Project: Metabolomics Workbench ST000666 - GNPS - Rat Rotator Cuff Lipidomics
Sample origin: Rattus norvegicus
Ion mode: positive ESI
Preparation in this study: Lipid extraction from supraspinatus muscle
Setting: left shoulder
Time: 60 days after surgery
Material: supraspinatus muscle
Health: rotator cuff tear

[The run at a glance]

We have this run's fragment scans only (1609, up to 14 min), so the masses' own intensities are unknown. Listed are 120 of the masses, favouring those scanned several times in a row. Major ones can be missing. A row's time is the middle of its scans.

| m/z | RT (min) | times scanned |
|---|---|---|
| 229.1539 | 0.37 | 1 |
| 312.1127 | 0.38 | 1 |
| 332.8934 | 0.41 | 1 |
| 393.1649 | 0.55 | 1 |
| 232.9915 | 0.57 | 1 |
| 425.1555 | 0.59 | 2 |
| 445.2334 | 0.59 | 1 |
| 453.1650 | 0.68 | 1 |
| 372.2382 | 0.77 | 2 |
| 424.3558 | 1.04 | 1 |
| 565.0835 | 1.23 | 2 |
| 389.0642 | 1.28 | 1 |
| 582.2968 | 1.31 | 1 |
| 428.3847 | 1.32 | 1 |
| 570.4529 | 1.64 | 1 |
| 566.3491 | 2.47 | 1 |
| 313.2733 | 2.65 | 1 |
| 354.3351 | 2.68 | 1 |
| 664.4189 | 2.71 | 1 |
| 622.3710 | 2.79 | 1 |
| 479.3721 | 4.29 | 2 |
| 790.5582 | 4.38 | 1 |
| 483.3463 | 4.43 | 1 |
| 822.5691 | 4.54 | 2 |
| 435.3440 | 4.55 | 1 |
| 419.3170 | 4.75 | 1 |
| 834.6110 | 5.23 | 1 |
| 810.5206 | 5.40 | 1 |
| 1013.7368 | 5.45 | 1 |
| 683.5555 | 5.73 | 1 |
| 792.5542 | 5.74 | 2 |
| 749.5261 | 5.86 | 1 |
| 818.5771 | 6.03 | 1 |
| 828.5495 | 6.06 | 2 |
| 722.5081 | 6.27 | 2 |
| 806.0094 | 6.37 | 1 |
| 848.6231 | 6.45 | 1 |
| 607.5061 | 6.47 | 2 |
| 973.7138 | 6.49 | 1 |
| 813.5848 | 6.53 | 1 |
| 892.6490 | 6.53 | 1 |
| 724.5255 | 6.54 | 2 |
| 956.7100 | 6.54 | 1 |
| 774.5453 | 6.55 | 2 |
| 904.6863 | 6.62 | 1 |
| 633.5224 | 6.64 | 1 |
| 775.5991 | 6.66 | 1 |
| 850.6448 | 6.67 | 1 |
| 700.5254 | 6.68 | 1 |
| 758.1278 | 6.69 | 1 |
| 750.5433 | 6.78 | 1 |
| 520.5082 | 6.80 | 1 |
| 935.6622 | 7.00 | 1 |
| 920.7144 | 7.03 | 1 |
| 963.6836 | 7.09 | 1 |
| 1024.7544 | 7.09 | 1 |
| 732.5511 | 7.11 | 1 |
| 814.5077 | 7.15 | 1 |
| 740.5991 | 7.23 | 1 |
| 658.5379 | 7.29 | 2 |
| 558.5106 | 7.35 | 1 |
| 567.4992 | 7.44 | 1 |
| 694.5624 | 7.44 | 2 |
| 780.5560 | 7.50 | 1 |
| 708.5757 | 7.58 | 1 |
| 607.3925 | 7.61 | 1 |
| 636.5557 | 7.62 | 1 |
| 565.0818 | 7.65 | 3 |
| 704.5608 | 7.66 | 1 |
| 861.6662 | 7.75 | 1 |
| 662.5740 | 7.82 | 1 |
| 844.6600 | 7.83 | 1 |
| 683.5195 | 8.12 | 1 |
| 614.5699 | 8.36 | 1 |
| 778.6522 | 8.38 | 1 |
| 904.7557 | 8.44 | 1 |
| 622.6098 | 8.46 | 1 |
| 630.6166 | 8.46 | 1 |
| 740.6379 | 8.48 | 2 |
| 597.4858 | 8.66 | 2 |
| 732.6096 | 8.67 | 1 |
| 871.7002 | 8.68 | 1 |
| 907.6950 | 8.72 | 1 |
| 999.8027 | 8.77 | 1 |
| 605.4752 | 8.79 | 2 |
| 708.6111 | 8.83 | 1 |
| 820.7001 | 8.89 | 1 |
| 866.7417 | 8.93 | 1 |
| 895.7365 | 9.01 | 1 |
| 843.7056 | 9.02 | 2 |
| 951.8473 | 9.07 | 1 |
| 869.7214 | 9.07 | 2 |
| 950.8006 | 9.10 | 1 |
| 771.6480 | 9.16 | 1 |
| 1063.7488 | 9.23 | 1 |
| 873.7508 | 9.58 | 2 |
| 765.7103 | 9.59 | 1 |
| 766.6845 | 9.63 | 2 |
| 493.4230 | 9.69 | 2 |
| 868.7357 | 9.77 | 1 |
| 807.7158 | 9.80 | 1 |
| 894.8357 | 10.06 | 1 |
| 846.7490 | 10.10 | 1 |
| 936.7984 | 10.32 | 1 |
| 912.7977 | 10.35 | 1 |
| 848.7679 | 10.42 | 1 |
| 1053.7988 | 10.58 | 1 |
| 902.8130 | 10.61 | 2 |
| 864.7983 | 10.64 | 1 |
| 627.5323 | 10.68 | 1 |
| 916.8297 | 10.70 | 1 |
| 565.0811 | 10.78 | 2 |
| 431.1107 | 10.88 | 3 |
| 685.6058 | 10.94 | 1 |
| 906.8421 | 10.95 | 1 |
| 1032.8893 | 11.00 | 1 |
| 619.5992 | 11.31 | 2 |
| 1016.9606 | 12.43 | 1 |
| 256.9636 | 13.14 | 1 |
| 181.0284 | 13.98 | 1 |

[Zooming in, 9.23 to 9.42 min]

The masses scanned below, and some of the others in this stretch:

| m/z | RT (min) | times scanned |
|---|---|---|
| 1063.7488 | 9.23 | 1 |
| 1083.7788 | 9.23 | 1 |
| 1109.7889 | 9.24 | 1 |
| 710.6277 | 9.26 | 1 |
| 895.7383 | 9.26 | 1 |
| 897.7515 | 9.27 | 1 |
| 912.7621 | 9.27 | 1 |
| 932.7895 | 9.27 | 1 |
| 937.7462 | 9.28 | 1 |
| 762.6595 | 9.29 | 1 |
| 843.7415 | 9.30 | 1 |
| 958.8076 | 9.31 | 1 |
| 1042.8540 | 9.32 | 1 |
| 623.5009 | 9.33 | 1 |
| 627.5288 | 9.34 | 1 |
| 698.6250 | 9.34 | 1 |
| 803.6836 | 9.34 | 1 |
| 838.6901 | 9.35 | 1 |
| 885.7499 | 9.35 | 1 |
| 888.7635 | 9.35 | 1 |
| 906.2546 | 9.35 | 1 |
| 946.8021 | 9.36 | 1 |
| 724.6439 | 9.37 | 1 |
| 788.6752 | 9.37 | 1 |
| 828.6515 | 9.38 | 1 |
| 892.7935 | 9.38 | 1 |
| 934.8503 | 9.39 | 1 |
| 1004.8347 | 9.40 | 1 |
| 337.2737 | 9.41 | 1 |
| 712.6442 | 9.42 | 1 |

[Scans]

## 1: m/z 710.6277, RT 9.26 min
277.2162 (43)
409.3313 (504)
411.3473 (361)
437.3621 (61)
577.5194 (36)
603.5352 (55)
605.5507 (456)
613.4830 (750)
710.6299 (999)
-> Lipid: TG 40:1 (C43H80O6, [M+NH4]+).
Assigned peaks: 710.6299 precursor | 605.5507 C39H73O4+ (C4H11NO2 lost) | 577.5194 C37H69O4+ (C6H15NO2 lost) | 437.3621 C27H49O4+ | 411.3473 C25H47O4+ | 409.3313 C25H45O4+ | 277.2162 C18H29O2+

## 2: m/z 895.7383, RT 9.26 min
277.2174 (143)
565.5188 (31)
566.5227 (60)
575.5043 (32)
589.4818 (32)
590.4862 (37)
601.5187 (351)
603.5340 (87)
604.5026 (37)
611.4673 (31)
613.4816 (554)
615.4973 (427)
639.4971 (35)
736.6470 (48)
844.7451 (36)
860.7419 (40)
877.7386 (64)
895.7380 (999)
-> Tentative composition C57H99O7+. A better scan would help confirm this. Confidence 0.77.
Assigned peaks: 895.7380 precursor | 639.4971 C41H67O5+ | 615.4973 C39H67O5+ | 613.4816 C39H65O5+ | 611.4673 C39H63O5+ | 603.5340 C39H71O4+ | 601.5187 C39H69O4+ | 589.4818 C37H65O5+ | 575.5043 C37H67O4+ | 565.5188 C36H69O4+ | 277.2174 C18H29O2+
Chance of each structure for C57H98O7 [M+H]+: CCCCCCCC=CCC=CCCCCCCCCCCCC(=O)OCC1OC(OC2CCC3(C)C(=CCC4C3CCC3(C)C(C(C)CCCC(C)C)CCC43)C2)C(O)C(O)C1O: 0.10 | CCCCCCCCC=CCCCCCCCC(=O)OCCCCCCC(CCCCCCOC(=O)CCCCCCCC=CCCCCCCCC)OC(=O)Oc1ccc(C)cc1: 0.06 | CCCCCCCCC=CCCCCCCCCCCCC(=O)OCC1OC(OC2CCC3(C)C(=CCC4C3CCC3(C)C(C(C)C=CC(CC)C(C)C)CCC43)C2)C(O)C(O)C1O: 0.03 | other: 0.81

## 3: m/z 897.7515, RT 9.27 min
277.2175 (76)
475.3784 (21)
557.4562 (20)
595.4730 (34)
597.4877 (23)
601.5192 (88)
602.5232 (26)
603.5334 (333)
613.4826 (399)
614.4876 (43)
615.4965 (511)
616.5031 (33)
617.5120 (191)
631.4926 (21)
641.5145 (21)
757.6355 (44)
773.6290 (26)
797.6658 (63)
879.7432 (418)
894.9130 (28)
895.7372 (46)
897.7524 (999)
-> Tentative composition C55H102NaO7+.
Assigned peaks: 897.7524 precursor | 879.7432 C55H100NaO6+ (H2O lost) | 797.6658 C49H90NaO6+ (C6H12O lost) | 641.5145 C39H70NaO5+ | 613.4826 C37H66NaO5+ | 597.4877 C37H66NaO4+ | 595.4730 C37H64NaO4+ | 277.2175 C18H29O2+

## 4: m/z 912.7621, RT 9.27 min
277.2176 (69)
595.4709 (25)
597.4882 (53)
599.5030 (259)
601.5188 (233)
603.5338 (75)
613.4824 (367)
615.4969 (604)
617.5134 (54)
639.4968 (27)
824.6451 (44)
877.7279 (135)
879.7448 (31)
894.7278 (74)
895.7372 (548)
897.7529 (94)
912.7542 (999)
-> [M+NH4]+ of C57H98O7. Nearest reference: TG 54:6;O; the fit is partial.
Assigned peaks: 895.7372 C57H99O7+ (NH3 lost) | 615.4969 C39H67O5+ | 613.4824 C39H65O5+ | 603.5338 C39H71O4+ | 601.5188 C39H69O4+ | 277.2176 C18H29O2+

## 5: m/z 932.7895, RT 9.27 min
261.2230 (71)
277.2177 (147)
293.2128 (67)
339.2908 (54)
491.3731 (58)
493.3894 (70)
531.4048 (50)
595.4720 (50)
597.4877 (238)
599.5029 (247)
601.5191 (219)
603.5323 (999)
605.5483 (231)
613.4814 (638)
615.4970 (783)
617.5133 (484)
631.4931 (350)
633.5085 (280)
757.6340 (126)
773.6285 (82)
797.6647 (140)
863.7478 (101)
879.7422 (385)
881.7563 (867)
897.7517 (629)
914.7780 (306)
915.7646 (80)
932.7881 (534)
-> The ion is C57H106NO8+. Confidence 0.99.
Assigned peaks: 932.7881 precursor | 915.7646 C57H103O8+ (NH3 lost) | 914.7780 C57H104NO7+ (H2O lost) | 897.7517 C57H101O7+ (H2O + NH3 lost) | 879.7422 C57H99O6+ (2 H2O + NH3 lost) | 773.6285 C48H85O7+ (C9H21NO lost) | 757.6340 C48H85O6+ (C9H21NO2 lost) | 633.5085 C39H69O6+ | 631.4931 C39H67O6+ | 617.5133 C39H69O5+ | 615.4970 C39H67O5+ | 605.5483 C39H73O4+ | 603.5323 C39H71O4+ | 601.5191 C39H69O4+ | 599.5029 C39H67O4+ | 531.4048 C33H55O5+ | 493.3894 C30H53O5+ | 491.3731 C30H51O5+ | 339.2908 C21H39O3+ | 293.2128 C18H29O3+ | 277.2177 C18H29O2+ | 261.2230 C18H29O+

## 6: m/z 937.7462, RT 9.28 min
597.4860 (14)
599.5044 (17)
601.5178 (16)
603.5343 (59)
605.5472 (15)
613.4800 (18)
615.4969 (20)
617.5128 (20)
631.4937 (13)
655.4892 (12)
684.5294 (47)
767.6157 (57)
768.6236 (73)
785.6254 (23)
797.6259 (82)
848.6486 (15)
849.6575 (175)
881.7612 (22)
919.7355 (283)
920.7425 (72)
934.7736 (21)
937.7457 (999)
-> Tentative composition C57H102NaO8+.
Assigned peaks: 937.7457 precursor | 919.7355 C57H100NaO7+ (H2O lost) | 849.6575 C52H90NaO7+ (C5H12O lost)

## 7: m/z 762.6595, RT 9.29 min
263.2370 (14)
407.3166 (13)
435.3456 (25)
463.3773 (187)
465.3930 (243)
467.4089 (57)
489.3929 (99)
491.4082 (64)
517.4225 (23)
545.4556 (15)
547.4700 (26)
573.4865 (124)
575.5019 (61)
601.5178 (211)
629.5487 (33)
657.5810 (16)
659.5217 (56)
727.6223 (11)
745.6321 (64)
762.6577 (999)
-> [M+NH4]+ of TG 44:3, C47H84O6 (rule-based lipid annotation).
Assigned peaks: 762.6577 precursor | 745.6321 C47H85O6+ (NH3 lost) | 727.6223 C47H83O5+ (H2O + NH3 lost) | 657.5810 C43H77O4+ (C4H11NO2 lost) | 629.5487 C41H73O4+ (C6H15NO2 lost) | 601.5178 C39H69O4+ (C8H19NO2 lost) | 575.5019 C37H67O4+ (C10H21NO2 lost) | 573.4865 C37H65O4+ (C10H23NO2 lost) | 547.4700 C35H63O4+ | 545.4556 C35H61O4+ | 517.4225 C33H57O4+ | 491.4082 C31H55O4+ | 489.3929 C31H53O4+ | 467.4089 C29H55O4+ | 465.3930 C29H53O4+ | 463.3773 C29H51O4+ | 435.3456 C27H47O4+ | 407.3166 C25H43O4+ | 263.2370 C18H31O+

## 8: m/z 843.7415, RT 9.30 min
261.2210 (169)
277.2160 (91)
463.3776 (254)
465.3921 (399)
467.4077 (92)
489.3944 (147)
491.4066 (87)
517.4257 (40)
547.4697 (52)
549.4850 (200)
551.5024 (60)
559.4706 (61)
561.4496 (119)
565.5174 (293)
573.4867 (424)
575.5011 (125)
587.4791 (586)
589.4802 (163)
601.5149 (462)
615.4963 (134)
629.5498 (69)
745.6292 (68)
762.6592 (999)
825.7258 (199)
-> Tentative composition C54H99O6+. Confidence 0.80. Likely class: Glycerolipids.
Assigned peaks: 745.6292 C47H85O6+ (C7H14 lost) | 629.5498 C41H73O4+ | 615.4963 C39H67O5+ | 601.5149 C39H69O4+ | 589.4802 C37H65O5+ | 575.5011 C37H67O4+ | 573.4867 C37H65O4+ | 565.5174 C36H69O4+ | 561.4496 C35H61O5+ | 559.4706 C36H63O4+ | 551.5024 C35H67O4+ | 549.4850 C35H65O4+ | 547.4697 C35H63O4+ | 517.4257 C33H57O4+ | 491.4066 C31H55O4+ | 489.3944 C31H53O4+ | 467.4077 C29H55O4+ | 465.3921 C29H53O4+ | 463.3776 C29H51O4+ | 277.2160 C18H29O2+ | 261.2210 C18H29O+

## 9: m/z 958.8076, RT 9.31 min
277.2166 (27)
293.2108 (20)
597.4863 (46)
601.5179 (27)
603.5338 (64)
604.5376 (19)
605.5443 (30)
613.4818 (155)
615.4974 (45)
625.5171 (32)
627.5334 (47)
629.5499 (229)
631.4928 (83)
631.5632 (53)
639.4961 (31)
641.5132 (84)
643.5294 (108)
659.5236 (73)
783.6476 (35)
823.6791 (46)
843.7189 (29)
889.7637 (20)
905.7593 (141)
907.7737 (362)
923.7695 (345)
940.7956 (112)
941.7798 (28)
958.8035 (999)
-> Tentative composition C59H108NO8+. Confidence 0.72.
Assigned peaks: 958.8035 precursor | 941.7798 C59H105O8+ (NH3 lost) | 940.7956 C59H106NO7+ (H2O lost) | 923.7695 C59H103O7+ (H2O + NH3 lost) | 905.7593 C59H101O6+ (2 H2O + NH3 lost) | 843.7189 C57H95O4+ | 783.6476 C50H87O6+ (C9H21NO2 lost) | 659.5236 C41H71O6+ | 643.5294 C41H71O5+ | 641.5132 C41H69O5+ | 631.5632 C41H75O4+ | 631.4928 C39H67O6+ | 629.5499 C41H73O4+ | 627.5334 C41H71O4+ | 625.5171 C41H69O4+ | 615.4974 C39H67O5+ | 613.4818 C39H65O5+ | 603.5338 C39H71O4+ | 601.5179 C39H69O4+ | 597.4863 C39H65O4+ | 293.2108 C18H29O3+ | 277.2166 C18H29O2+

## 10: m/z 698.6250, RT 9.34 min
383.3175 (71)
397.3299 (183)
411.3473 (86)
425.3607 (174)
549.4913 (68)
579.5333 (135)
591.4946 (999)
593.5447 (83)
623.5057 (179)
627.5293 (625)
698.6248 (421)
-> Tentative composition C42H84NO6+. A better scan would help confirm this. Some main peaks are unassigned, so the spectrum may be mixed.

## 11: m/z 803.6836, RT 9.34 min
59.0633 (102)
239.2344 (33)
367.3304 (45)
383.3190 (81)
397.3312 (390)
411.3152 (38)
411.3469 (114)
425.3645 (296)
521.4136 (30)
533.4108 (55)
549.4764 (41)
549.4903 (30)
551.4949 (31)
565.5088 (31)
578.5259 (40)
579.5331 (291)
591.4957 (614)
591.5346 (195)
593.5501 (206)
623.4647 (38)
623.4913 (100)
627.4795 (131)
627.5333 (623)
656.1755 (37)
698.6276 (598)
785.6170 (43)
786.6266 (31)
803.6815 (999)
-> The ion is C49H91N2O6+. Another ion of the same compound would help confirm this. Confidence 0.91.
Assigned peaks: 803.6815 precursor | 698.6276 C42H84NO6+ (C7H7N lost) | 593.5501 C38H73O4+ | 591.4957 C37H67O5+ | 579.5331 C37H71O4+ | 549.4903 C35H65O4+ | 425.3645 C26H49O4+ | 411.3469 C25H47O4+ | 397.3312 C24H45O4+ | 367.3304 C22H43N2O2+

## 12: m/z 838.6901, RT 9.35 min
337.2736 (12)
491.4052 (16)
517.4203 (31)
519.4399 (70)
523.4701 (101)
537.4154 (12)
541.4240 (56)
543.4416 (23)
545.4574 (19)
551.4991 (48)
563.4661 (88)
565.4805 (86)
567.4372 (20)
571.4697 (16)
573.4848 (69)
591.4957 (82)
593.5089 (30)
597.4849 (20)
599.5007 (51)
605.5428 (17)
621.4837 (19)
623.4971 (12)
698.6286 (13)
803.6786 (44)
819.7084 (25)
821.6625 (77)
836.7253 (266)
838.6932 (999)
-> triacylglycerol; TG 50:7; C53H88O6; [M+NH4]+.
Assigned peaks: 838.6932 precursor | 821.6625 C53H89O6+ (NH3 lost) | 698.6286 C42H84NO6+ (C11H8 lost) | 621.4837 C41H65O4+ | 599.5007 C39H67O4+ | 597.4849 C39H65O4+ | 591.4957 C37H67O5+ | 573.4848 C37H65O4+ | 571.4697 C37H63O4+ | 567.4372 C37H59O4+ | 565.4805 C35H65O5+ | 563.4661 C35H63O5+ | 545.4574 C35H61O4+ | 543.4416 C35H59O4+ | 541.4240 C35H57O4+ | 537.4154 C32H57O6+ | 523.4701 C33H63O4+ | 519.4399 C33H59O4+ | 337.2736 C21H37O3+

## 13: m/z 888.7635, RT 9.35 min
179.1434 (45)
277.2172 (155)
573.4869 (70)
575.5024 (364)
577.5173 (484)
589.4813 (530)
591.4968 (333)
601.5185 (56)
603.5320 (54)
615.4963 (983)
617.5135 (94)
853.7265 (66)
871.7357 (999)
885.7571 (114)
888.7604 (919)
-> Likely formula C55H98O7 ([M+NH4]+, ion C55H102NO7+). Confidence 0.99. Likely class: Glycerolipids.
Assigned peaks: 888.7604 precursor | 871.7357 C55H99O7+ (NH3 lost) | 853.7265 C55H97O6+ (H2O + NH3 lost) | 617.5135 C39H69O5+ | 615.4963 C39H67O5+ | 603.5320 C39H71O4+ | 601.5185 C39H69O4+ | 591.4968 C37H67O5+ | 589.4813 C37H65O5+ | 577.5173 C37H69O4+ | 575.5024 C37H67O4+ | 573.4869 C37H65O4+ | 277.2172 C18H29O2+ | 179.1434 C12H19O+

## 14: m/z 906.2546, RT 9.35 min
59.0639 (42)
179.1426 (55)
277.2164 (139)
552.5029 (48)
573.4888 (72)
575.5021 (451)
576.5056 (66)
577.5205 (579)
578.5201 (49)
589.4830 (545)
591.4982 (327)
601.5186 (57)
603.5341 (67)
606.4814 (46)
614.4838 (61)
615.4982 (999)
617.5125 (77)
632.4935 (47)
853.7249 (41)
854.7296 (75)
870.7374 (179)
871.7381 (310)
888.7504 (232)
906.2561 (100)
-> Reads as siloxane background ion. A better scan would help confirm this. Confidence 0.93.

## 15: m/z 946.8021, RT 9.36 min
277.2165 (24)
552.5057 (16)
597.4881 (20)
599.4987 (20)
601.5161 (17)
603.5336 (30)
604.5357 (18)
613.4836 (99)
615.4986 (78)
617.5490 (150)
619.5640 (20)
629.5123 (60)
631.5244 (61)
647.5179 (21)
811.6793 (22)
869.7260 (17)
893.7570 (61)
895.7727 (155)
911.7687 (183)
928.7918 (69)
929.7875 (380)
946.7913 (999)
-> Likely formula C58H104O8 ([M+NH4]+, ion C58H108NO8+). Confidence 0.88.
Assigned peaks: 929.7875 C58H105O8+ (NH3 lost) | 928.7918 C58H106NO7+ (H2O lost) | 911.7687 C58H103O7+ (H2O + NH3 lost) | 893.7570 C58H101O6+ (2 H2O + NH3 lost) | 869.7260 C55H97O7+ | 629.5123 C40H69O5+ | 619.5640 C40H75O4+ | 617.5490 C40H73O4+ | 615.4986 C39H67O5+ | 603.5336 C39H71O4+ | 601.5161 C39H69O4+ | 277.2165 C18H29O2+

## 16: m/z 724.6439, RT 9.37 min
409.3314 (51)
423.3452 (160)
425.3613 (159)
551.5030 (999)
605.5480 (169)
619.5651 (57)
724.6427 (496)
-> [M+NH4]+ of TG 41:1, C44H82O6 (rule-based lipid annotation).
Assigned peaks: 724.6427 precursor | 619.5651 C40H75O4+ (C4H11NO2 lost) | 605.5480 C39H73O4+ (C5H13NO2 lost) | 551.5030 C35H67O4+ (C9H19NO2 lost) | 425.3613 C26H49O4+ | 423.3452 C26H47O4+ | 409.3314 C25H45O4+

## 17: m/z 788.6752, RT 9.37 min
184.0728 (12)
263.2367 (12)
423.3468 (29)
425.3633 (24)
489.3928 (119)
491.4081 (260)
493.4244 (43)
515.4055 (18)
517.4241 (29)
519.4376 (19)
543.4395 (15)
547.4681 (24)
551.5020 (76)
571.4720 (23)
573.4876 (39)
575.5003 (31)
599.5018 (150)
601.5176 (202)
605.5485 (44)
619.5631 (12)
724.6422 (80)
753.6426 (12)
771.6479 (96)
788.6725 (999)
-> The ion is C49H90NO6+. Confidence 1.00. Likely class: Glycerolipids.
Assigned peaks: 788.6725 precursor | 771.6479 C49H87O6+ (NH3 lost) | 753.6426 C49H85O5+ (H2O + NH3 lost) | 724.6422 C44H86NO6+ (C5H4 lost) | 619.5631 C40H75O4+ (C9H15NO2 lost) | 605.5485 C39H73O4+ (C10H17NO2 lost) | 601.5176 C39H69O4+ (C10H21NO2 lost) | 599.5018 C39H67O4+ (C10H23NO2 lost) | 575.5003 C37H67O4+ | 573.4876 C37H65O4+ | 571.4720 C37H63O4+ | 551.5020 C35H67O4+ | 547.4681 C35H63O4+ | 543.4395 C35H59O4+ | 519.4376 C33H59O4+ | 517.4241 C33H57O4+ | 493.4244 C31H57O4+ | 491.4081 C31H55O4+ | 489.3928 C31H53O4+ | 425.3633 C26H49O4+ | 423.3468 C26H47O4+ | 263.2367 C18H31O+

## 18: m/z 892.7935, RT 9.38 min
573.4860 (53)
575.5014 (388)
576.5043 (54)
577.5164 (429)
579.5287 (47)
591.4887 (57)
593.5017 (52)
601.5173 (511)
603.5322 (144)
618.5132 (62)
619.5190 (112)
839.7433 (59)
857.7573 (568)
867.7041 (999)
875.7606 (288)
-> The ion is C55H106NO7+.

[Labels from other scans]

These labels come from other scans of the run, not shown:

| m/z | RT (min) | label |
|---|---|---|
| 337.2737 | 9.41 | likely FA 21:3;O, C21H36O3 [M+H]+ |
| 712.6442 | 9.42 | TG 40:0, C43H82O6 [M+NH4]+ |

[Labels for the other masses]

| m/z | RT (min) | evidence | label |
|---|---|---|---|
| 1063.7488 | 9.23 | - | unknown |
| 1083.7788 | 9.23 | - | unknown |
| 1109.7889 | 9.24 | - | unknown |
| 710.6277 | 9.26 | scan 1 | TG 40:1, C43H80O6 [M+NH4]+ |
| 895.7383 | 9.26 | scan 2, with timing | probably [M+H]+ of the molecule that gives 912.7621 (tentatively TG 54:6;O or an isomer) |
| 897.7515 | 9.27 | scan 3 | tentatively C55H102NaO7+ |
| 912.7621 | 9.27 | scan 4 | tentatively TG 54:6;O or an isomer, C57H98O7 [M+NH4]+ |
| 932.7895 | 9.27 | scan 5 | C57H106NO8+ |
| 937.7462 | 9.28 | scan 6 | tentatively C57H102NaO8+ |
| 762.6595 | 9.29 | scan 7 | TG 44:3, C47H84O6 [M+NH4]+ |
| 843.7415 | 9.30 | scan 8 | tentatively C54H99O6+ |
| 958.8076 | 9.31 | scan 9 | tentatively C59H108NO8+ |
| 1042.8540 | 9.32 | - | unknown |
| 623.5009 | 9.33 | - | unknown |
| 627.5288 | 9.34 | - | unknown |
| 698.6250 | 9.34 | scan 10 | tentatively C42H84NO6+ (the spectrum may be mixed) |
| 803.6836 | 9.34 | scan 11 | probably C49H91N2O6+ |
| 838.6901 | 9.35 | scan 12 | TG 50:7, C53H88O6 [M+NH4]+ |
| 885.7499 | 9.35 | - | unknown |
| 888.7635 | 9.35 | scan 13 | probably C55H98O7 [M+NH4]+ |
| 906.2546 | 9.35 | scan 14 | probably a siloxane background ion |
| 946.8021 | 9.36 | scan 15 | probably C58H104O8 [M+NH4]+ |
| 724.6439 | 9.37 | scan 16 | TG 41:1, C44H82O6 [M+NH4]+ |
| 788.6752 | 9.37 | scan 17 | C49H90NO6+ |
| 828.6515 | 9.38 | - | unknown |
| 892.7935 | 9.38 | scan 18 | probably C55H106NO7+ |
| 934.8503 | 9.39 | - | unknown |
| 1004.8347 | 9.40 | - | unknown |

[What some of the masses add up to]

- At 9.27 min, 2 masses probably come from one molecule, tentatively TG 54:6;O or an isomer (C57H98O7): 912.7621 [M+NH4]+ and 895.7383 [M+H]+.